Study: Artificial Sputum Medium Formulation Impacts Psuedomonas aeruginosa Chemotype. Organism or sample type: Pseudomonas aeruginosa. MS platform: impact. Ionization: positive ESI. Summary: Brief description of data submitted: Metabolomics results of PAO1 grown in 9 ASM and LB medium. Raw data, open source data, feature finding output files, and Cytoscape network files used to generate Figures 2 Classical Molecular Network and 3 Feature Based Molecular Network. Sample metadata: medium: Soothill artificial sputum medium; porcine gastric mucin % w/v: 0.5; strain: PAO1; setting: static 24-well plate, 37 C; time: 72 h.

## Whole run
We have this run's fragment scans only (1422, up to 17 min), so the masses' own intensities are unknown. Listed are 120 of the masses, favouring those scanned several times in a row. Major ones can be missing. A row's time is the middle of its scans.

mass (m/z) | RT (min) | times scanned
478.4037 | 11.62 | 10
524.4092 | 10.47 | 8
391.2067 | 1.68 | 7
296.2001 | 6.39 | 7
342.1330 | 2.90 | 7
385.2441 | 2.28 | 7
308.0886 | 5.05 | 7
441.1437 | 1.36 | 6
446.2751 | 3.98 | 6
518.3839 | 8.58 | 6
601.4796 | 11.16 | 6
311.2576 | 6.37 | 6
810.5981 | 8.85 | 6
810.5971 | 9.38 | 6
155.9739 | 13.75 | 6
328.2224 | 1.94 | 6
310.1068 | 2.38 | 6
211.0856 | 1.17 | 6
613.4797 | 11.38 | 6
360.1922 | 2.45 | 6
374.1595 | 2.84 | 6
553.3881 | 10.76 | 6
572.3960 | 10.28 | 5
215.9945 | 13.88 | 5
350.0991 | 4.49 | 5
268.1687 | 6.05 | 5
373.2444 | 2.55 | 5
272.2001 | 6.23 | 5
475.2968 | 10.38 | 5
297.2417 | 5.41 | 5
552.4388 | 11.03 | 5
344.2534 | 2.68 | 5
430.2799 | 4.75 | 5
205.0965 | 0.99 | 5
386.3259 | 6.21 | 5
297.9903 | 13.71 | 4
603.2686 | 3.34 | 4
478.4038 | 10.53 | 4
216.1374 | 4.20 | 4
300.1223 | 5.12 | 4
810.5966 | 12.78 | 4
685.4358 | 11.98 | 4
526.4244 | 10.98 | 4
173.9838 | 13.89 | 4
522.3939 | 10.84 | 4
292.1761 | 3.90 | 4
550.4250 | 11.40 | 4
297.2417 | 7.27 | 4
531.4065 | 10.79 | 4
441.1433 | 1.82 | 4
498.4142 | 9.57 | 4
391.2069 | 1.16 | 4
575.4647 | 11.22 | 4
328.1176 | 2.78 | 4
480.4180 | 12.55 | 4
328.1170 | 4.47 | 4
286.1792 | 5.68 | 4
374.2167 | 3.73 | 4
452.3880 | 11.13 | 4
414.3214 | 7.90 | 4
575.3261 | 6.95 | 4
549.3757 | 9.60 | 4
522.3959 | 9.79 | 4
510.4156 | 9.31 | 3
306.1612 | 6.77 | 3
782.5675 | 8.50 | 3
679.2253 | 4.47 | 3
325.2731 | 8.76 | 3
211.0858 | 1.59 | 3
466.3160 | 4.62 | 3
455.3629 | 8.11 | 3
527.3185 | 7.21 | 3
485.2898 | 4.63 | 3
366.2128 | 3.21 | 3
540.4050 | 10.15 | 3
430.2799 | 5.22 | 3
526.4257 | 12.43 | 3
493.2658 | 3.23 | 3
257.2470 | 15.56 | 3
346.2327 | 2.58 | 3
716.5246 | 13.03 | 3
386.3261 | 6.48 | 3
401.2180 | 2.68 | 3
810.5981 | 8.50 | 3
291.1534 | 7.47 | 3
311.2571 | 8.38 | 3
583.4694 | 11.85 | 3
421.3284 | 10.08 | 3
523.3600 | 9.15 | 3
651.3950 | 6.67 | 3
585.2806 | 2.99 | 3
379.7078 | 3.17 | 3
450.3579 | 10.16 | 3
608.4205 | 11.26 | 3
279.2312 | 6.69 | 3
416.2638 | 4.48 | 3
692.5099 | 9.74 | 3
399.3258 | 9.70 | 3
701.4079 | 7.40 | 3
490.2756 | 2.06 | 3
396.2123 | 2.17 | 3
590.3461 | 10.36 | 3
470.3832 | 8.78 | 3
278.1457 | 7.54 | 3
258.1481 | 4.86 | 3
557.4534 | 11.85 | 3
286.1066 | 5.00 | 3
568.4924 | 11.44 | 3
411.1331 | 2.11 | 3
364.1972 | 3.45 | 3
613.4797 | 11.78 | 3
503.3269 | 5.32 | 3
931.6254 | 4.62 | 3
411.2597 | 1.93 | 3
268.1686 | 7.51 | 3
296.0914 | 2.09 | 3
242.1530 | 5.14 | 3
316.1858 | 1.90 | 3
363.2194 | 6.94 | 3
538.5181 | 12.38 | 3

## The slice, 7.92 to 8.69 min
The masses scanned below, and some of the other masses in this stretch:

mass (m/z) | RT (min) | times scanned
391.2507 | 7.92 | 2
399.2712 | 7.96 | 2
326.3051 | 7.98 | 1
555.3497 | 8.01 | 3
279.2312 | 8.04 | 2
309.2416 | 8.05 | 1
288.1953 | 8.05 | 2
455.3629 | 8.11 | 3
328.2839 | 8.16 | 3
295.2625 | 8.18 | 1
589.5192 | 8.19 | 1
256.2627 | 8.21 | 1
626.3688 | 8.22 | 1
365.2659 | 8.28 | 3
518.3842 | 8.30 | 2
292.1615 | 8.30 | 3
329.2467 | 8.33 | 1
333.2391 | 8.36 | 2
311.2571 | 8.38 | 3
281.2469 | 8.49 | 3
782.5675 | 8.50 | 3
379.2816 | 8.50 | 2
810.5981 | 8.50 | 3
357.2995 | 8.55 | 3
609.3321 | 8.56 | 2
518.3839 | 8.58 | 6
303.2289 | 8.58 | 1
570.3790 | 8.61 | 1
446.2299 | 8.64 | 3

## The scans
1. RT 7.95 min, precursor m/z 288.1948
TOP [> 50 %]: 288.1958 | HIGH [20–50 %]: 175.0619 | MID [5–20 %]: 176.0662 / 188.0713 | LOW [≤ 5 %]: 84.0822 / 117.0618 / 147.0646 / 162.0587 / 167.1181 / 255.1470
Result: Composition C18H26NO2+; not identified further.

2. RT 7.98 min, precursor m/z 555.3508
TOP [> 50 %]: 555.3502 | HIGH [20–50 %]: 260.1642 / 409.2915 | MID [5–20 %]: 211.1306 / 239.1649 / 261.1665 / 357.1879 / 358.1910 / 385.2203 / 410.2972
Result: Composition C28H52NaO9+; not identified further. (p = 0.97). Likely class: Fatty Acyls.
Peak formulas, by exact mass: 211.1306 C10H20NaO3+ | 239.1649 C14H23O3+ | 409.2915 C22H42NaO5+ | 555.3502 precursor

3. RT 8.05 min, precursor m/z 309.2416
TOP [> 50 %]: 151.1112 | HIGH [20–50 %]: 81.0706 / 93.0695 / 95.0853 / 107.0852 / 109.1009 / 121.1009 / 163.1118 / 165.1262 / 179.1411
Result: Composition C19H33O3+; not identified further. (p = 1.00).
Peak formulas, by exact mass: 81.0706 C6H9+ | 93.0695 C7H9+ | 95.0853 C7H11+ | 107.0852 C8H11+ | 109.1009 C8H13+ | 121.1009 C9H13+ | 151.1112 C10H15O+ | 163.1118 C11H15O+ | 165.1262 C11H17O+

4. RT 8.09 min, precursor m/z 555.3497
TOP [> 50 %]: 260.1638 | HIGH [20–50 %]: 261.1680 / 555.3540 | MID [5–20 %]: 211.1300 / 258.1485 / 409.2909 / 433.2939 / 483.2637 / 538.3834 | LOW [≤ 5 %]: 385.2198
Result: Ion formula probably C28H52NaO9+. This scan alone may not settle the call.

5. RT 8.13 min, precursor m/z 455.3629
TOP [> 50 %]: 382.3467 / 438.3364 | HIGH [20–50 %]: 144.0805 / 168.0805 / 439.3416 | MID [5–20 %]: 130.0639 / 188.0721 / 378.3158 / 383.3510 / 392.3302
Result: Likely formula C29H46N2O2 ([M+H]+, ion C29H47N2O2+). (p = 0.96).
Structure candidates for C29H46N2O2 [M+H]+, most likely first: CCCCCCCCCCCCCCCCCC1NC(C(=O)O)Cc2c1[nH]c1ccccc21 (in silico) 0.20 | not listed 0.80
Peak formulas, by exact mass: 130.0639 C9H8N+ | 144.0805 C10H10N+ | 168.0805 C12H10N+ | 378.3158 C27H40N+ (loss of C2H7NO2) | 382.3467 C27H44N+ (loss of C2H3NO2) | 392.3302 C28H42N+ (loss of CH5NO2) | 438.3364 C29H44NO2+ (loss of NH3)

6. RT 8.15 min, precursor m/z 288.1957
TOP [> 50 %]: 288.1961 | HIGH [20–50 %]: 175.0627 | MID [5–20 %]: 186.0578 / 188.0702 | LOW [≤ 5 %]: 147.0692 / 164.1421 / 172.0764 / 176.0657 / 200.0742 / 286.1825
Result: Composition C18H26NO2+; not identified further. (p = 0.90).
Peak formulas, by exact mass: 164.1421 C11H18N+ | 175.0627 C10H9NO2+• | 188.0702 C11H10NO2+ | 288.1961 precursor

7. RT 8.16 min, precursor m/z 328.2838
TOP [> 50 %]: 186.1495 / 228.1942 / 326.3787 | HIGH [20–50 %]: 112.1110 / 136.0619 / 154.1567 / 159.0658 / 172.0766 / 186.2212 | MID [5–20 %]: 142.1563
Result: Composition C19H38NO3+; not identified further.

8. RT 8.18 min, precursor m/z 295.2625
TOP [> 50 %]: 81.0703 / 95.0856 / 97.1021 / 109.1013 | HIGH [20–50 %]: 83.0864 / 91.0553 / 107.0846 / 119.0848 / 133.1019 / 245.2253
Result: Likely formula C19H34O2 ([M+H]+, ion C19H35O2+). (p = 0.72).
Peak formulas, by exact mass: 81.0703 C6H9+ | 95.0856 C7H11+ | 107.0846 C8H11+ | 109.1013 C8H13+ | 119.0848 C9H11+ | 245.2253 C18H29+

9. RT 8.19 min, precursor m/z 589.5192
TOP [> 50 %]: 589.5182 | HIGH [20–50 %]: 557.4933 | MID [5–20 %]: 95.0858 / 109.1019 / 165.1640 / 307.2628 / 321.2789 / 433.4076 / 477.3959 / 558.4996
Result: Appears at about the same time as scan 8, and the two masses fit one molecule, C19H34O2, as [M+H]+ there and [2M+H]+ here. So this ion is probably C38H69O4+.
Peak formulas, by exact mass: 95.0858 C7H11+ | 109.1019 C8H13+ | 165.1640 C12H21+ | 307.2628 C20H35O2+ | 321.2789 C21H37O2+ | 557.4933 C37H65O3+ (loss of CH4O) | 589.5182 precursor

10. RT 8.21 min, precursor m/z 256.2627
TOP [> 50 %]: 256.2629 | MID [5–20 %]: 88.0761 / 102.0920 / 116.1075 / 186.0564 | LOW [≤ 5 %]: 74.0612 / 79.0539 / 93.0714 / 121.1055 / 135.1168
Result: Likely formula C16H33NO ([M+H]+, ion C16H34NO+). (p = 0.91). Likely class: Fatty Acyls.
Peak formulas, by exact mass: 79.0539 C6H7+ | 88.0761 C4H10NO+ | 102.0920 C5H12NO+ | 116.1075 C6H14NO+ | 135.1168 C10H15+ | 256.2629 precursor

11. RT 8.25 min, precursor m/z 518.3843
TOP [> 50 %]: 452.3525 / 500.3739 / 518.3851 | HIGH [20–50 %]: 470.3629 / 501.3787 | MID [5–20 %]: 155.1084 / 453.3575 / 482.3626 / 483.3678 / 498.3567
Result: Precursor loses H2O to 500.3739, 2 H2O to 482.3626. Candidate ion formulas, none certain: C31H52NO5+, score 0.80. If C31H52NO5+: fragment formulas: 500.3739 C31H50NO4+, 482.3626 C31H48NO3+, 470.3629 C30H48NO3+, 452.3525 C30H46NO2+.

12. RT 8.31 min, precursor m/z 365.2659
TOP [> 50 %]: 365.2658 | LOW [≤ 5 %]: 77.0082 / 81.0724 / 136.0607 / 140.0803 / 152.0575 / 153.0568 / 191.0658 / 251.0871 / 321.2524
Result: Ion formula probably C20H38NaO4+. This ion alone may not settle the call.

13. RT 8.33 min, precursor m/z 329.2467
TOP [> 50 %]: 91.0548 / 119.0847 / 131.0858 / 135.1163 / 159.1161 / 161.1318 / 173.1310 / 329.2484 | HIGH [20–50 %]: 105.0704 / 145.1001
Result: Composition C22H33O2+; not identified further. (p = 1.00).
Peak formulas, by exact mass: 91.0548 C7H7+ | 105.0704 C8H9+ | 119.0847 C9H11+ | 131.0858 C10H11+ | 135.1163 C10H15+ | 145.1001 C11H13+ | 159.1161 C12H15+ | 161.1318 C12H17+ | 329.2484 precursor

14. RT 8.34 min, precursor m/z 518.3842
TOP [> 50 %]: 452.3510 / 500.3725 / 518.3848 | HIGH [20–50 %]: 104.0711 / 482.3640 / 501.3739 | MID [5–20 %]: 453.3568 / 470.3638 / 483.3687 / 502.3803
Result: Precursor loses H2O to 500.3725, 2 H2O to 482.3640. Low-mass fragments fit 104.0711 C4H10NO2+.

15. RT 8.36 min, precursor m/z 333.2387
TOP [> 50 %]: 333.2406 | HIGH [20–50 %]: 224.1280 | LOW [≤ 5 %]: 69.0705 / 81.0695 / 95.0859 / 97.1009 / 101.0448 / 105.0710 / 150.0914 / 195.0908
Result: Composition C19H34NaO3+; not identified further. This ion alone may not settle the call.

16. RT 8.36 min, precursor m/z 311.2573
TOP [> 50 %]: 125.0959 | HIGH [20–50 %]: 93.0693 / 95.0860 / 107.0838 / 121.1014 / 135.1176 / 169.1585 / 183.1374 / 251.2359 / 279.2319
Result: Likely the lipid FA 18:2;O methyl ester (C19H34O3, [M+H]+). (p = 0.84).
Peak formulas, by exact mass: 93.0693 C7H9+ | 95.0860 C7H11+ | 121.1014 C9H13+ | 125.0959 C8H13O+ | 169.1585 C11H21O+ | 183.1374 C11H19O2+ | 251.2359 C17H31O+ (loss of C2H4O2) | 279.2319 C18H31O2+ (loss of CH4O)

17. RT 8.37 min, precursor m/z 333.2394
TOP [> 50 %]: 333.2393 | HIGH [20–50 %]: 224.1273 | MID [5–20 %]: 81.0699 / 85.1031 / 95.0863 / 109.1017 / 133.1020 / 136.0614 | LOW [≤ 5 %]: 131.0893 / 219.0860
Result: Appears at about the same time as scan 16, and together they fit one molecule, C19H34O3, as [M+H]+ there and [M+Na]+ here. The ion is then C19H34NaO3+.

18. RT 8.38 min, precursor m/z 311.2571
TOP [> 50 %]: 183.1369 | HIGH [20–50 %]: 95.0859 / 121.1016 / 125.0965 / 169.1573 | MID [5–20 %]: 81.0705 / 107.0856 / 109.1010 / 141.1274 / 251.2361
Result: Likely formula C19H34O3 ([M+H]+, ion C19H35O3+). (p = 0.73).
Peak formulas, by exact mass: 81.0705 C6H9+ | 95.0859 C7H11+ | 107.0856 C8H11+ | 109.1010 C8H13+ | 121.1016 C9H13+ | 125.0965 C8H13O+ | 141.1274 C9H17O+ | 169.1573 C11H21O+ | 183.1369 C11H19O2+ | 251.2361 C17H31O+ (loss of C2H4O2)

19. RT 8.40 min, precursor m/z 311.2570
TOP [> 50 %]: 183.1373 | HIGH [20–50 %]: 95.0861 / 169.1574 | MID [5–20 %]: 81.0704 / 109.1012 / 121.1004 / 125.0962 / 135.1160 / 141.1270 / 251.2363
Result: Likely formula C19H34O3 ([M+H]+, ion C19H35O3+). (p = 0.76).
Peak formulas, by exact mass: 81.0704 C6H9+ | 95.0861 C7H11+ | 109.1012 C8H13+ | 121.1004 C9H13+ | 125.0962 C8H13O+ | 135.1160 C10H15+ | 141.1270 C9H17O+ | 169.1574 C11H21O+ | 183.1373 C11H19O2+ | 251.2363 C17H31O+ (loss of C2H4O2)

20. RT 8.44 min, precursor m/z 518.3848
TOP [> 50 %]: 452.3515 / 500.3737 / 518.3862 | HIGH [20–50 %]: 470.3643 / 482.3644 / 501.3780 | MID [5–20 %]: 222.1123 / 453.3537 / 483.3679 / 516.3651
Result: Precursor loses H2O to 500.3737, 2 H2O to 482.3644. Candidate ion formulas, none certain: C31H52NO5+, score 0.83. If C31H52NO5+: assigned ions: 500.3737 C31H50NO4+, 482.3644 C31H48NO3+, 470.3643 C30H48NO3+, 452.3515 C30H46NO2+, 222.1123 C12H16NO3+.

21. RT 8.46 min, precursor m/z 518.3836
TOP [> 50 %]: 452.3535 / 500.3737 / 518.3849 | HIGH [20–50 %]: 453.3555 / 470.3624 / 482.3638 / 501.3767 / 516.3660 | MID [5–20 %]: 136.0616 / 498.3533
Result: Ion formula probably C31H52NO5+. This scan alone may not settle the call. (p = 0.52).
Peak formulas, by exact mass: 452.3535 C30H46NO2+ | 470.3624 C30H48NO3+ (loss of CH4O2) | 482.3638 C31H48NO3+ (loss of 2 H2O) | 500.3737 C31H50NO4+ (loss of H2O) | 518.3849 precursor

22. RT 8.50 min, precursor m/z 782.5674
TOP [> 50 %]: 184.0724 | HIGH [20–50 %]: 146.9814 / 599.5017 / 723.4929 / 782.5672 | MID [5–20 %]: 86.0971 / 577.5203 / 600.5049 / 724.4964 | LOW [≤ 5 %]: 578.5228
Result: Composition C42H82NNaO8P+; not identified further. (p = 0.97). Likely class: Glycerophospholipids.
Peak formulas, by exact mass: 86.0971 C5H12N+ | 146.9814 C2H5NaO4P+ | 723.4929 C39H73NaO8P+ (loss of C3H9N) | 782.5672 precursor

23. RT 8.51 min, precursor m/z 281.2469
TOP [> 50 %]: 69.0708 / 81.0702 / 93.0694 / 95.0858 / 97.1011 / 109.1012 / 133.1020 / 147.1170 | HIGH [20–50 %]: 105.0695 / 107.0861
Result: Composition C18H33O2+; not identified further. (p = 1.00).
Peak formulas, by exact mass: 81.0702 C6H9+ | 93.0694 C7H9+ | 95.0858 C7H11+ | 97.1011 C7H13+ | 105.0695 C8H9+ | 107.0861 C8H11+ | 109.1012 C8H13+ | 147.1170 C11H15+

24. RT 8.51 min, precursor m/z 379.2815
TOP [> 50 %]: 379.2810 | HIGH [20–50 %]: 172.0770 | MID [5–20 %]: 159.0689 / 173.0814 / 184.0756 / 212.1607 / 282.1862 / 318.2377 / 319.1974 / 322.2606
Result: Composition C21H40NaO4+; not identified further. This ion alone may not settle the call.

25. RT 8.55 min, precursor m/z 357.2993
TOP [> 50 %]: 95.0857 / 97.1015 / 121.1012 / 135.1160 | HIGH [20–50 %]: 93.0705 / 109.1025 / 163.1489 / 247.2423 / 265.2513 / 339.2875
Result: [M+H]+ of C21H40O4. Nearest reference: MG 18:1; the fit is partial. The chain is known only by its carbons and double bonds. (monoacylglycerol).
Peak formulas, by exact mass: 93.0705 C7H9+ | 95.0857 C7H11+ | 97.1015 C7H13+ | 121.1012 C9H13+ | 135.1160 C10H15+ | 247.2423 C18H31+ | 265.2513 C18H33O+ (loss of C3H8O3) | 339.2875 C21H39O3+ (loss of H2O)

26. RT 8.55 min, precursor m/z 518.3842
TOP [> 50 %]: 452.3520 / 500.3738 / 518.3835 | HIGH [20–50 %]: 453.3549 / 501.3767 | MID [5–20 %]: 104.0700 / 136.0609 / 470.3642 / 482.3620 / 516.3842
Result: Ion formula probably C31H52NO5+. This scan alone may not settle the call. (p = 0.71).
Peak formulas, by exact mass: 104.0700 C4H10NO2+ | 136.0609 C4H10NO4+ | 452.3520 C30H46NO2+ | 470.3642 C30H48NO3+ (loss of CH4O2) | 482.3620 C31H48NO3+ (loss of 2 H2O) | 500.3738 C31H50NO4+ (loss of H2O) | 518.3835 precursor

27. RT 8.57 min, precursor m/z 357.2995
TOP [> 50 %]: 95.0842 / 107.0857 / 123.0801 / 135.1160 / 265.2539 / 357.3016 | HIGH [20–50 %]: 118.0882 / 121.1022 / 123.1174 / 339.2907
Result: Composition C21H41O4+; not identified further.

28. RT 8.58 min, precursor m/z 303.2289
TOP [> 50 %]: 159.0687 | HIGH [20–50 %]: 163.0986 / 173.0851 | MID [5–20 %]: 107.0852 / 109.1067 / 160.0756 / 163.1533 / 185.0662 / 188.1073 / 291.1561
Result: Composition C18H32NaO2+; not identified further. This ion alone may not settle the call. Much of the strong signal is not assigned to this ion.

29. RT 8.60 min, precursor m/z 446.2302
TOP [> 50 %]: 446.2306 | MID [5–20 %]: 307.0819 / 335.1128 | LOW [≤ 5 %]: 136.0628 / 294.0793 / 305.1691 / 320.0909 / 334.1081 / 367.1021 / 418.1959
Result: Unknown.

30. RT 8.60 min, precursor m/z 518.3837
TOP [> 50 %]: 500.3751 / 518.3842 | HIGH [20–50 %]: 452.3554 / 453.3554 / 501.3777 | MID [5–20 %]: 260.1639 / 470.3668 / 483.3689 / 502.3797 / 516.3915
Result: Ion formula probably C31H52NO5+. This scan alone may not settle the call. (p = 0.86).
Peak formulas, by exact mass: 260.1639 C16H22NO2+ | 453.3554 C27H49O5+ (loss of C4H3N) | 483.3689 C31H49NO3+• | 500.3751 C31H50NO4+ (loss of H2O) | 518.3842 precursor

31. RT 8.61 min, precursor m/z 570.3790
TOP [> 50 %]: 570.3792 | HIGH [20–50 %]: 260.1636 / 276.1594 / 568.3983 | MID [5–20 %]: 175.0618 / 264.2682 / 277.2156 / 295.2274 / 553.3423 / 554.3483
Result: Unassigned.

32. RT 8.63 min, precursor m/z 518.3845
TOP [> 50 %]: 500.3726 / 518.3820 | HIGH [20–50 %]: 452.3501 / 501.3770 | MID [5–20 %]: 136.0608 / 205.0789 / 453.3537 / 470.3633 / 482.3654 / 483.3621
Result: Ion formula probably C31H52NO5+. This scan alone may not settle the call. (p = 0.84).
Peak formulas, by exact mass: 136.0608 C4H10NO4+ | 452.3501 C30H46NO2+ | 470.3633 C30H48NO3+ (loss of CH4O2) | 500.3726 C31H50NO4+ (loss of H2O)

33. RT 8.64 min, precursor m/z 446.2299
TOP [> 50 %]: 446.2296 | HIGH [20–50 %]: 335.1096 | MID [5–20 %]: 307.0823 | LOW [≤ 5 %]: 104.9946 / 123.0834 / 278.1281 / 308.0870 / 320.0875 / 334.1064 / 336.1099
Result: No confident match or formula.

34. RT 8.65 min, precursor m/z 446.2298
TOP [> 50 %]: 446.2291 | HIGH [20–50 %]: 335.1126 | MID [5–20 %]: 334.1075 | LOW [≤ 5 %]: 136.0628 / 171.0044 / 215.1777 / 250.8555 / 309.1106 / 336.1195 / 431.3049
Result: Not annotated.

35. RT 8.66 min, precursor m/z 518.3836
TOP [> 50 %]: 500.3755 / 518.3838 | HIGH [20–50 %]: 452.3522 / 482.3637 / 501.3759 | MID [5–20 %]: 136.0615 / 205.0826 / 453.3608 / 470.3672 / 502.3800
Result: Composition C31H52NO5+; not identified further. This scan alone may not settle the call.

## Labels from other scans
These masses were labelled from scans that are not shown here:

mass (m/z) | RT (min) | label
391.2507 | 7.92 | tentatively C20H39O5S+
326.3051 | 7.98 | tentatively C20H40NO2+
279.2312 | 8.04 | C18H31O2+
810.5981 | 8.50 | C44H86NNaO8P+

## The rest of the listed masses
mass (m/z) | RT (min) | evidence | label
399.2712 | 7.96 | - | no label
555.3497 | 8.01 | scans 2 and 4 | C28H52NaO9+
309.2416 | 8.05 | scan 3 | C19H33O3+
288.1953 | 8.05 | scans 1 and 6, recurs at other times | probably C18H26NO2+ (perhaps background, or a peak's tail)
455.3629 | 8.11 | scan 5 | probably C29H46N2O2 [M+H]+
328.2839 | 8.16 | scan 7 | probably C19H38NO3+
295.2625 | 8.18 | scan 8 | probably C19H34O2 [M+H]+
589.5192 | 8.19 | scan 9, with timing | probably [2M+H]+ of the molecule that gives 295.2625 (C19H34O2)
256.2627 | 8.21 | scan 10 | probably C16H33NO [M+H]+
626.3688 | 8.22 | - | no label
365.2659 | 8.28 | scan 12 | tentatively C20H38NaO4+
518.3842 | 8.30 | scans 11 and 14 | no label
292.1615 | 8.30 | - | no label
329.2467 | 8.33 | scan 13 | C22H33O2+
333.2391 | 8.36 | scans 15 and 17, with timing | probably [M+Na]+ of the molecule that gives 311.2571 (likely FA 18:2;O methyl ester)
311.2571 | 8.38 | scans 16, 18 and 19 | likely FA 18:2;O methyl ester, C19H34O3 [M+H]+
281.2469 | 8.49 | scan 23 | C18H33O2+
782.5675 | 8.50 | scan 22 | C42H82NNaO8P+
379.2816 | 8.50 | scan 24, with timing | probably [M+Na]+ of the molecule that gives 357.2995 (tentatively MG 18:1 or an isomer)
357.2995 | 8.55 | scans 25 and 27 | tentatively MG 18:1 or an isomer, C21H40O4 [M+H]+
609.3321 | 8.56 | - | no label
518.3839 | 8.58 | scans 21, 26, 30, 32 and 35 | tentatively C31H52NO5+
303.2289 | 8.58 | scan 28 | probably C18H32NaO2+ (the spectrum may be mixed)
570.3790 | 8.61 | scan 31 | no label
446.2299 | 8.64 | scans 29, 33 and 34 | no label

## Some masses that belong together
- At 8.18 min, 2 masses probably come from one molecule, C19H34O2: 295.2625 [M+H]+ and 589.5192 [2M+H]+.
- At 8.38 min, 2 masses probably come from one molecule, likely FA 18:2;O methyl ester (C19H34O3): 311.2571 [M+H]+ and 333.2391 [M+Na]+.
- At 8.55 min, 2 masses probably come from one molecule, tentatively MG 18:1 or an isomer (C21H40O4): 357.2995 [M+H]+ and 379.2816 [M+Na]+.